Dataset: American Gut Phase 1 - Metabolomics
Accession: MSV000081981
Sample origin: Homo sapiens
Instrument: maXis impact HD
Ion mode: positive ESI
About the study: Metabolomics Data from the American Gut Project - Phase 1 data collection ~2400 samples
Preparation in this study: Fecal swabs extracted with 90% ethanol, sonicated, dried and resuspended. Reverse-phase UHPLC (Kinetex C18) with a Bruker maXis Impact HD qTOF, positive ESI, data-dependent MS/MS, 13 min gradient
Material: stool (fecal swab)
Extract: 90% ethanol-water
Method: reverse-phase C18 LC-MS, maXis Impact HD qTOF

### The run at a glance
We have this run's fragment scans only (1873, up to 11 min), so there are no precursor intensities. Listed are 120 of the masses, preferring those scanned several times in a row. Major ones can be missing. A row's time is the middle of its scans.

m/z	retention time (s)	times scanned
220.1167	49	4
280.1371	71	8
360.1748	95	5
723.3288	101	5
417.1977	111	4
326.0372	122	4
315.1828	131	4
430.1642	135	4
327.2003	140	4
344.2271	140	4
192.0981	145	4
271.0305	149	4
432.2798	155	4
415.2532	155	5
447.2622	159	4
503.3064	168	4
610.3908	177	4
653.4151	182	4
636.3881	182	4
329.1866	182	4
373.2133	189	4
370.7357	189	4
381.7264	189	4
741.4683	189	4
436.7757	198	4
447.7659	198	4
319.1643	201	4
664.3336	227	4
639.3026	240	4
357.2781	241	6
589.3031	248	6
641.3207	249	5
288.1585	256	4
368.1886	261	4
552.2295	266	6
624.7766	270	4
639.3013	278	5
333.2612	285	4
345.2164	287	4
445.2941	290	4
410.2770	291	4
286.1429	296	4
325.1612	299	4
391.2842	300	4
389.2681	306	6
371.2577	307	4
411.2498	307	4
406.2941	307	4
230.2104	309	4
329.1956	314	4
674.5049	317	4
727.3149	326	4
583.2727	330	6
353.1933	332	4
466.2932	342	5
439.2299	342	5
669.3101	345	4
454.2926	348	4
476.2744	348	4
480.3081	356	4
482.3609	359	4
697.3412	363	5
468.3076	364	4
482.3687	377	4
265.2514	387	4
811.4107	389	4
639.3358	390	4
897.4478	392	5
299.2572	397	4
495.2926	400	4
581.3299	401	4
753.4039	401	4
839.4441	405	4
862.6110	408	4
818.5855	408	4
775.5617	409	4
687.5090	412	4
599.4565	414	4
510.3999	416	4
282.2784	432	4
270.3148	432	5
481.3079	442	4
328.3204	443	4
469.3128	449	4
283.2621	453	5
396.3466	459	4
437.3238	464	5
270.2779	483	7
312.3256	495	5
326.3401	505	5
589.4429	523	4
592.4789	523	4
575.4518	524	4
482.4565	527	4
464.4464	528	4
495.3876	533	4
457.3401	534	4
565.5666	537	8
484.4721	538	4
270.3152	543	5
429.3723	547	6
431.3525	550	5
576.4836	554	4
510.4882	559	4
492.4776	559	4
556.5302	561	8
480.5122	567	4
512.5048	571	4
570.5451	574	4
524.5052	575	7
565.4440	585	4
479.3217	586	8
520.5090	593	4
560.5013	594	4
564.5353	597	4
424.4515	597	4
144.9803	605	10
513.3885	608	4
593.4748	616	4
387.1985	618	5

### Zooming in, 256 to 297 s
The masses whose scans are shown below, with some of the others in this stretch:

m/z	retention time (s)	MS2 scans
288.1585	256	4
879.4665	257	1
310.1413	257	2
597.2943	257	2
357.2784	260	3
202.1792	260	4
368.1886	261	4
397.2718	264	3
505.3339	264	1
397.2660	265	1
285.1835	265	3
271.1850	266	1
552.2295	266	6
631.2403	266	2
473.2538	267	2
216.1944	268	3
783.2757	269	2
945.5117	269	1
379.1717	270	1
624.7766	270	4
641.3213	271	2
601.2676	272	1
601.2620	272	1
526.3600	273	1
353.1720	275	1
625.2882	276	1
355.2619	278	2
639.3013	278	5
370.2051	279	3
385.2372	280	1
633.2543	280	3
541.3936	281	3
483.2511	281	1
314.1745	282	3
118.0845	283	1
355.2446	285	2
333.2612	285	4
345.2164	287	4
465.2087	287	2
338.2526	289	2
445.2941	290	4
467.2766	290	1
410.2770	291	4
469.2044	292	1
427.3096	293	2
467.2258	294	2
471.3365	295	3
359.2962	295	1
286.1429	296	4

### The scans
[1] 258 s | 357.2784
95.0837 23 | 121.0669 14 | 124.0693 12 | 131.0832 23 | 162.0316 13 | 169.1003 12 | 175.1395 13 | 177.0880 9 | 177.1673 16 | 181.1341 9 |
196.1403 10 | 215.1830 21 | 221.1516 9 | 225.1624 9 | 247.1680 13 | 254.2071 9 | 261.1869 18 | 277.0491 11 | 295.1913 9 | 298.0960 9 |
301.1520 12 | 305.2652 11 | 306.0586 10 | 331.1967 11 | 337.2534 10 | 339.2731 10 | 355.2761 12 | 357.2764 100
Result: Ion formula probably C24H37O2+.

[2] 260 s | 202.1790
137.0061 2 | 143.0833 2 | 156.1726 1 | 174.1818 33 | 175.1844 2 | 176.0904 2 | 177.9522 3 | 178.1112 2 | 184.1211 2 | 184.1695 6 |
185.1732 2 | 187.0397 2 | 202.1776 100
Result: The ion is C11H24NO2+. This scan alone may not settle the call.

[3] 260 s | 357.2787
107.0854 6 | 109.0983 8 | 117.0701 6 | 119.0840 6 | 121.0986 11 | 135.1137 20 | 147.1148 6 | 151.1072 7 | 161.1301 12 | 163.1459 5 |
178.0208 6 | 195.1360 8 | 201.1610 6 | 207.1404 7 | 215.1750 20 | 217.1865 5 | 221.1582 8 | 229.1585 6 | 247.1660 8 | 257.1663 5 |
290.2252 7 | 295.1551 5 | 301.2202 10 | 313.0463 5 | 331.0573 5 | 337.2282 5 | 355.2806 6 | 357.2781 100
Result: The ion is C24H37O2+.

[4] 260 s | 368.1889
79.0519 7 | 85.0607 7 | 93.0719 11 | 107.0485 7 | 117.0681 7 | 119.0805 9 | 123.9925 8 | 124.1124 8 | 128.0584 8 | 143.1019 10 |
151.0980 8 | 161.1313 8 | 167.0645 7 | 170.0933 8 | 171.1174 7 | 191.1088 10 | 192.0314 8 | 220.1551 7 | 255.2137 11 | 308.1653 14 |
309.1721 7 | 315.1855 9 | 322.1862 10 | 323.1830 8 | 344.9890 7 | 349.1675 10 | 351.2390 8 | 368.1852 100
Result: Ion formula probably C19H30NO4S+. This scan alone may not settle the call.

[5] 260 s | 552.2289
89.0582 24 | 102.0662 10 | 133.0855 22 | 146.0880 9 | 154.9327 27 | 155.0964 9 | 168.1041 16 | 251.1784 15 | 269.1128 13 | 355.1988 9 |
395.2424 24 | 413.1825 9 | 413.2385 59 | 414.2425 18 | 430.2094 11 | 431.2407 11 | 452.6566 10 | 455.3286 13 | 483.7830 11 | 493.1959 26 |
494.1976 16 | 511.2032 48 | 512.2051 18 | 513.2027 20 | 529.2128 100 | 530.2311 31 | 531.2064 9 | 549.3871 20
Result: Small ions: 133.0855 C6H13O3+, 89.0582 C4H9O2+. Commonly read as 133.0855 (polyethylene glycol unit), 89.0582 (polyethylene glycol unit), though other structures fit. No confident formula. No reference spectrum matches.

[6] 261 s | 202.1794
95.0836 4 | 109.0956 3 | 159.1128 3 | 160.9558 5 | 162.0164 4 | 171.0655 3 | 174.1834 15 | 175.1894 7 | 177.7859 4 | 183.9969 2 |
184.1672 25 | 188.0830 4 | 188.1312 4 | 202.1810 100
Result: Mass differences fit H2O to 184.1672, CO to 174.1834. Formula candidates: C11H24NO2+, score 0.87. If right, neutral C11H23NO2, [M+H]+. If C11H24NO2+: peaks explained: 184.1672 C11H22NO+, 174.1834 C10H24NO+, 95.0836 C7H11+. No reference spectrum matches.

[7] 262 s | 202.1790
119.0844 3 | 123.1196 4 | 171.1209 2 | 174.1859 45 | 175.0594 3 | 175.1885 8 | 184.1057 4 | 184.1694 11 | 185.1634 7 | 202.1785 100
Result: The ion is C11H24NO2+. This scan alone may not settle the call.

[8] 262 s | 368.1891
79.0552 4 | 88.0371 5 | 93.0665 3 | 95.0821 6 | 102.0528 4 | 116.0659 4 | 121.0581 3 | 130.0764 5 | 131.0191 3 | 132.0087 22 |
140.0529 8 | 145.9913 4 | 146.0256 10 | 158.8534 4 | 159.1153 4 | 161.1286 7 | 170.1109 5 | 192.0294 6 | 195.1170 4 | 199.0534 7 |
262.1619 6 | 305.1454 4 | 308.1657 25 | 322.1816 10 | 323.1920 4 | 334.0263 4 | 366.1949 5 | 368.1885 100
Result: The ion is C19H30NO4S+. This scan alone may not settle the call.

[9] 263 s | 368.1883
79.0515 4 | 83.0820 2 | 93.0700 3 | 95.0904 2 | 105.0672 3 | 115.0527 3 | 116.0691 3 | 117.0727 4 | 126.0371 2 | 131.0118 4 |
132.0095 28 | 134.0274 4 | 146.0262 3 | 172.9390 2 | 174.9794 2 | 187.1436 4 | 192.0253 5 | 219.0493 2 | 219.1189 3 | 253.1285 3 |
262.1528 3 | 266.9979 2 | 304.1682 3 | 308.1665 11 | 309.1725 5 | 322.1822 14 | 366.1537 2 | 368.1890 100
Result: C19H30NO4S+; most likely C19H29NO4S as [M+H]+. No structure assigned. Estimated probability 0.70.
Annotated peaks:
93.0700: C7H9+
115.0527: C9H7+
116.0691: C5H10NO2+
117.0727: C6H13S+
126.0371: C6H8NS+
132.0095: C4H6NO2S+
146.0262: C5H8NO2S+
219.1189: C14H19S+
308.1665: C17H26NO2S+ (C2H4O2 lost)
309.1725: C17H27NO2S+•
322.1822: C18H28NO2S+ (CH2O2 lost)
368.1890: C19H30NO4S+ (precursor)

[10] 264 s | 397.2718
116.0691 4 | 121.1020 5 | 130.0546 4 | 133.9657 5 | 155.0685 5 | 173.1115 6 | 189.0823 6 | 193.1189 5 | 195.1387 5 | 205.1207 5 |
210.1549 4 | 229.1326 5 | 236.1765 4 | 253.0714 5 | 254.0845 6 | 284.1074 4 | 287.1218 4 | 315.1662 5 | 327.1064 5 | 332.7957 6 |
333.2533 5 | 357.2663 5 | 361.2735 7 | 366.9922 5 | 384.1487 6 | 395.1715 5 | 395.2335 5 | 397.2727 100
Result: Ion formula probably C26H37O3+. This scan alone may not settle the call.

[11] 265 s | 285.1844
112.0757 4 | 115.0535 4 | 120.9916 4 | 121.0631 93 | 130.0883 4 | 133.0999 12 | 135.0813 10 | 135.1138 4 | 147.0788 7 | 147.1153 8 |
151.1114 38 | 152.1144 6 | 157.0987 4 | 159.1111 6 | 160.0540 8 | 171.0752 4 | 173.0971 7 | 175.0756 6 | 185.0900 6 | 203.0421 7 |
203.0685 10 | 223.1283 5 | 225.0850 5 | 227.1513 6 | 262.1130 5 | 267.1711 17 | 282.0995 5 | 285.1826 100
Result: Tentatively Androsta-1,4-Dien-3,17-Dione, CC12C=CC(=O)C=C1CCC1C2CCC2(C)C(=O)CCC12 (C19H24O2, [M+H]+). This scan alone may not settle the call. Estimated probability 0.54.
Annotated peaks:
115.0535: C9H7+
121.0631: C8H9O+
133.0999: C10H13+
147.0788: C10H11O+
147.1153: C11H15+
151.1114: C10H15O+
157.0987: C12H13+
267.1711: C19H23O+ (H2O lost)
285.1826: C19H25O2+ (precursor)
Candidates, with the chance of each:
Androsta-1,4-Dien-3,17-Dione, CC12C=CC(=O)C=C1CCC1C2CCC2(C)C(=O)CCC12 as [M+H]+ 0.54
CC12C=CC(=O)C=C1CCC1C2CCC2(C)C(O)CCC12O as [M+H-H2O]+ 0.08
CC12CCC3C(CCC4=CC(=O)C=CC43C)C1CC(=O)C2 as [M+H]+ 0.05
other 0.33

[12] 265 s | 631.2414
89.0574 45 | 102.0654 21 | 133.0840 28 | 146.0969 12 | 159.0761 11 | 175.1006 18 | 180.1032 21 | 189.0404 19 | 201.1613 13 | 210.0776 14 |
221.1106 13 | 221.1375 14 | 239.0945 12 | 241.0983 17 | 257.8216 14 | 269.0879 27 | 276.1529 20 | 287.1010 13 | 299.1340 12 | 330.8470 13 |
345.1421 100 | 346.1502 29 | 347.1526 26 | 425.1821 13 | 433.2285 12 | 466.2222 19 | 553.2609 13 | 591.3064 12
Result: No confident formula. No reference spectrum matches.

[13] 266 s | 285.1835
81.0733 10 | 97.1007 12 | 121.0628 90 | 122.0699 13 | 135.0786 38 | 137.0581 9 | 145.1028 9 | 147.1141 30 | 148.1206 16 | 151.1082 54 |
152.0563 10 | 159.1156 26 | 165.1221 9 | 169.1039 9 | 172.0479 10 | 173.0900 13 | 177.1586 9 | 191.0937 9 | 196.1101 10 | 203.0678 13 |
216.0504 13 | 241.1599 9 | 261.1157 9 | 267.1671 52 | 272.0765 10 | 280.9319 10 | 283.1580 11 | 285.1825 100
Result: Tentatively Androsta-1,4-Dien-3,17-Dione, CC12C=CC(=O)C=C1CCC1C2CCC2(C)C(=O)CCC12 (C19H24O2, [M+H]+).

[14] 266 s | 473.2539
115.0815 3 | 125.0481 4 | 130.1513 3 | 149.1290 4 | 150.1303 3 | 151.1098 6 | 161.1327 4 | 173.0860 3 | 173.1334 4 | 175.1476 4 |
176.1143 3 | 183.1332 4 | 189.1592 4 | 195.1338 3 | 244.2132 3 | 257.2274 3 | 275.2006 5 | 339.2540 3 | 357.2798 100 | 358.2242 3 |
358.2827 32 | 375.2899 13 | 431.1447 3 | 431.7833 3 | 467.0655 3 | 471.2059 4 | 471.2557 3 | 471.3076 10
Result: C24H41O7S+; most likely C24H40O7S as [M+H]+. No structure assigned. Estimated probability 0.88. Likely class: Steroids and steroid derivatives.
Annotated peaks:
151.1098: C10H15O+
173.1334: C10H21S+
275.2006: C15H31O2S+
357.2798: C21H41O2S+

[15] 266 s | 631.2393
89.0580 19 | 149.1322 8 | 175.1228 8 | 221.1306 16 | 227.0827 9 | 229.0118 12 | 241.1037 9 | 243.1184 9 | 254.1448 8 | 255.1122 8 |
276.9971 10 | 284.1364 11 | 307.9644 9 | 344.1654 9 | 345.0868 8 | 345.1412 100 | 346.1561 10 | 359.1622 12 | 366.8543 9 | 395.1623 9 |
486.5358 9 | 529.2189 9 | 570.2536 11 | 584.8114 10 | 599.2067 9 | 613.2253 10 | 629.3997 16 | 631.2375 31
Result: Mass differences fit H2O to 613.2253. Small ions: 149.1322 C11H17+, 89.0580 C4H9O2+. Commonly read as 89.0580 (polyethylene glycol unit), though other structures fit. No confident formula. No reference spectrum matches.

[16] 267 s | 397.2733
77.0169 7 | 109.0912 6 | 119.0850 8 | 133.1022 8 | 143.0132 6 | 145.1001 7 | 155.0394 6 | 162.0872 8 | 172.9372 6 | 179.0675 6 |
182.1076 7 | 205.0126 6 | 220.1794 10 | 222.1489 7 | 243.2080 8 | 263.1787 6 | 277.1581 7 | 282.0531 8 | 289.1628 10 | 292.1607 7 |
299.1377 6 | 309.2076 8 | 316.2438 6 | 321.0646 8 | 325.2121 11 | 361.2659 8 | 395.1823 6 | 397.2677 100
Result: Ion formula probably C26H37O3+.

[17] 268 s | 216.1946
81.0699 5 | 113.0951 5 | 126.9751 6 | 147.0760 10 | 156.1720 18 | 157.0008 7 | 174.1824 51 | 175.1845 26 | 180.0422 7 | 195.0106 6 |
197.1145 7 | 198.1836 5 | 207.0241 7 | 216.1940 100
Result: Ion formula probably C12H26NO2+.

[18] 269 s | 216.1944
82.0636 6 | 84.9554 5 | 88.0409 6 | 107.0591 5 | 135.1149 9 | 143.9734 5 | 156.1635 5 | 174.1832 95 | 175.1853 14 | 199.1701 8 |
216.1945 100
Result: Ion formula probably C12H26NO2+. Estimated probability 0.74.
Annotated peaks:
82.0636: C5H8N+
135.1149: C10H15+
174.1832: C10H24NO+ (C2H2O lost)
216.1945: C12H26NO2+ (precursor)
Candidates for C12H25NO2 [M+H]+, with the chance of each:
4-(hexylamino)butyl acetate, CCCCCCNCCCCOC(C)=O 0.15
other 0.85

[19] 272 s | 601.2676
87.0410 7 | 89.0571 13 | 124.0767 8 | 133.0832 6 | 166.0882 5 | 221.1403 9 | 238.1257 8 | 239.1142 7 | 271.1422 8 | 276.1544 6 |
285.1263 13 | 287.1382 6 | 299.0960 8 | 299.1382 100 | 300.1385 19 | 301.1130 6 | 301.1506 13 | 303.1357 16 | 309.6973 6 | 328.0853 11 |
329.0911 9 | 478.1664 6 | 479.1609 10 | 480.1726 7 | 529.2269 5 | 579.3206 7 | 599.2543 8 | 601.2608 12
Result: Ion formula probably C33H37N4O7+. This scan alone may not settle the call. Estimated probability 0.79.
Annotated peaks:
238.1257: C9H20NO6+
239.1142: C15H15N2O+
271.1422: C16H19N2O2+
285.1263: C21H17O+
287.1382: C16H19N2O3+
299.0960: C11H15N4O6+
300.1385: C12H20N4O5+•
301.1506: C17H21N2O3+
303.1357: C21H19O2+
529.2269: C31H33N2O6+ (C2H4N2O lost)

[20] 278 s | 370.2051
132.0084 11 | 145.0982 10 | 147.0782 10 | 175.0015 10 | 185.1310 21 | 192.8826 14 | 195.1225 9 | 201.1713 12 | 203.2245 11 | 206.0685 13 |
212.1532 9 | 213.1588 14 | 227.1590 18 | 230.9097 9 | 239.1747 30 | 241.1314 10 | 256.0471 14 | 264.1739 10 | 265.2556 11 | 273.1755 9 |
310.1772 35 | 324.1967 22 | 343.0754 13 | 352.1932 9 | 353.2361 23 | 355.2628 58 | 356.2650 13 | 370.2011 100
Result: Ion formula probably C19H32NO4S+. This scan alone may not settle the call. Much of the strong signal is not assigned to this ion.

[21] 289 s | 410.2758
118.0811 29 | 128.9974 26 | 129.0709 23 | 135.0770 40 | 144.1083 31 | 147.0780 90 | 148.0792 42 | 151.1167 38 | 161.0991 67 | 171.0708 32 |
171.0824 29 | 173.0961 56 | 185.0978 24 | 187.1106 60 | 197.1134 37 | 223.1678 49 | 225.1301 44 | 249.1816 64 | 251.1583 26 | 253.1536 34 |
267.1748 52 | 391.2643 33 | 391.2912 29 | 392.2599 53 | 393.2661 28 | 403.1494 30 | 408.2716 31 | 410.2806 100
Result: No confident formula. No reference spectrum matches.

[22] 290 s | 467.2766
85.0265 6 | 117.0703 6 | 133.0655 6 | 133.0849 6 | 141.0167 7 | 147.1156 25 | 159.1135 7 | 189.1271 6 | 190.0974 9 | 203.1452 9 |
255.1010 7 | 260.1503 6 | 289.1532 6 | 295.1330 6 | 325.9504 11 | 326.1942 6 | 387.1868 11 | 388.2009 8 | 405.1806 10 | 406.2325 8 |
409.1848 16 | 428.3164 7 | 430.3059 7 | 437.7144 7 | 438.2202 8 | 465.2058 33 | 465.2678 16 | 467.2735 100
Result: The ion is C27H40NaO5+. This ion alone may not settle the call.

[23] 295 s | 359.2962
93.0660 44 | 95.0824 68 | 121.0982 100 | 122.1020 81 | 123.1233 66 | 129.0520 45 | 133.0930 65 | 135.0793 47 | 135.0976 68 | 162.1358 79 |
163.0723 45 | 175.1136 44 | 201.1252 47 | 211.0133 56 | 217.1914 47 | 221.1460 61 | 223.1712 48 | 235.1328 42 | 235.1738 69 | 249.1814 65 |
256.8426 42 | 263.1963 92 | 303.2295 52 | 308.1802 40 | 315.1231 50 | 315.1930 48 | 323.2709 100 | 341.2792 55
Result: Ion formula probably C24H39O2+. This scan alone may not settle the call.

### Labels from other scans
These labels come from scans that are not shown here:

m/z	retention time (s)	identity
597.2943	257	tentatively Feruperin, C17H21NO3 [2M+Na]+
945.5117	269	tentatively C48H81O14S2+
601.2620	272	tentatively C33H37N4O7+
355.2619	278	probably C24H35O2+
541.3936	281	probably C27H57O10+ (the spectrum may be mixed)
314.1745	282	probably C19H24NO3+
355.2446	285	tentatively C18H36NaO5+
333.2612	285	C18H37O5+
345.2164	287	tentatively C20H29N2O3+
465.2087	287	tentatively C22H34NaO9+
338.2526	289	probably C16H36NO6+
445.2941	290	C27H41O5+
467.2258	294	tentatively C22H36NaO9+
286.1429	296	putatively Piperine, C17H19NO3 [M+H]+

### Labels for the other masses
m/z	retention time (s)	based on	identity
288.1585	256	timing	probably [M+H]+ of the molecule that gives 597.2943 (tentatively Feruperin)
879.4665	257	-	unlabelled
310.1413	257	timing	probably [M+Na]+ of the molecule that gives 597.2943 (tentatively Feruperin)
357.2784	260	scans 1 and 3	tentatively C24H37O2+
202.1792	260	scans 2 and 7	probably C11H24NO2+
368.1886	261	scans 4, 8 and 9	probably C19H29NO4S [M+H]+
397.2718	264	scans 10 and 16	tentatively C26H37O3+
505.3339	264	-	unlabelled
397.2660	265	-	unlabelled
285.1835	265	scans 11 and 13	tentatively Androsta-1,4-Dien-3,17-Dione, C19H24O2 [M+H]+
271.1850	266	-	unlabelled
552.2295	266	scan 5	unlabelled
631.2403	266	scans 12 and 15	unlabelled
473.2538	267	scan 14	probably C24H40O7S [M+H]+
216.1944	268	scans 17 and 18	tentatively C12H26NO2+
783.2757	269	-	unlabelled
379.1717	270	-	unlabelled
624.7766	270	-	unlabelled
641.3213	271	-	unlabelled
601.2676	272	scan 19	tentatively C33H37N4O7+
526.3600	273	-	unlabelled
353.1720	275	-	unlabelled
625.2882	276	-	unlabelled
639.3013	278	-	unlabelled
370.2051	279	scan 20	tentatively C19H32NO4S+ (the spectrum may be mixed)
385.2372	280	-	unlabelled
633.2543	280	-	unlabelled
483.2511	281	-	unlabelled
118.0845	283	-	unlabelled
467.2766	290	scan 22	probably C27H40NaO5+
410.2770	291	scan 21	unlabelled
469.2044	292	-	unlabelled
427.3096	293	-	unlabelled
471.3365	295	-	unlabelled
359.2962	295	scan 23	tentatively C24H39O2+

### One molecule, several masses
- At 257 s, 3 masses probably come from one molecule, tentatively Feruperin (C17H21NO3): 597.2943 [2M+Na]+, 288.1585 [M+H]+ and 310.1413 [M+Na]+.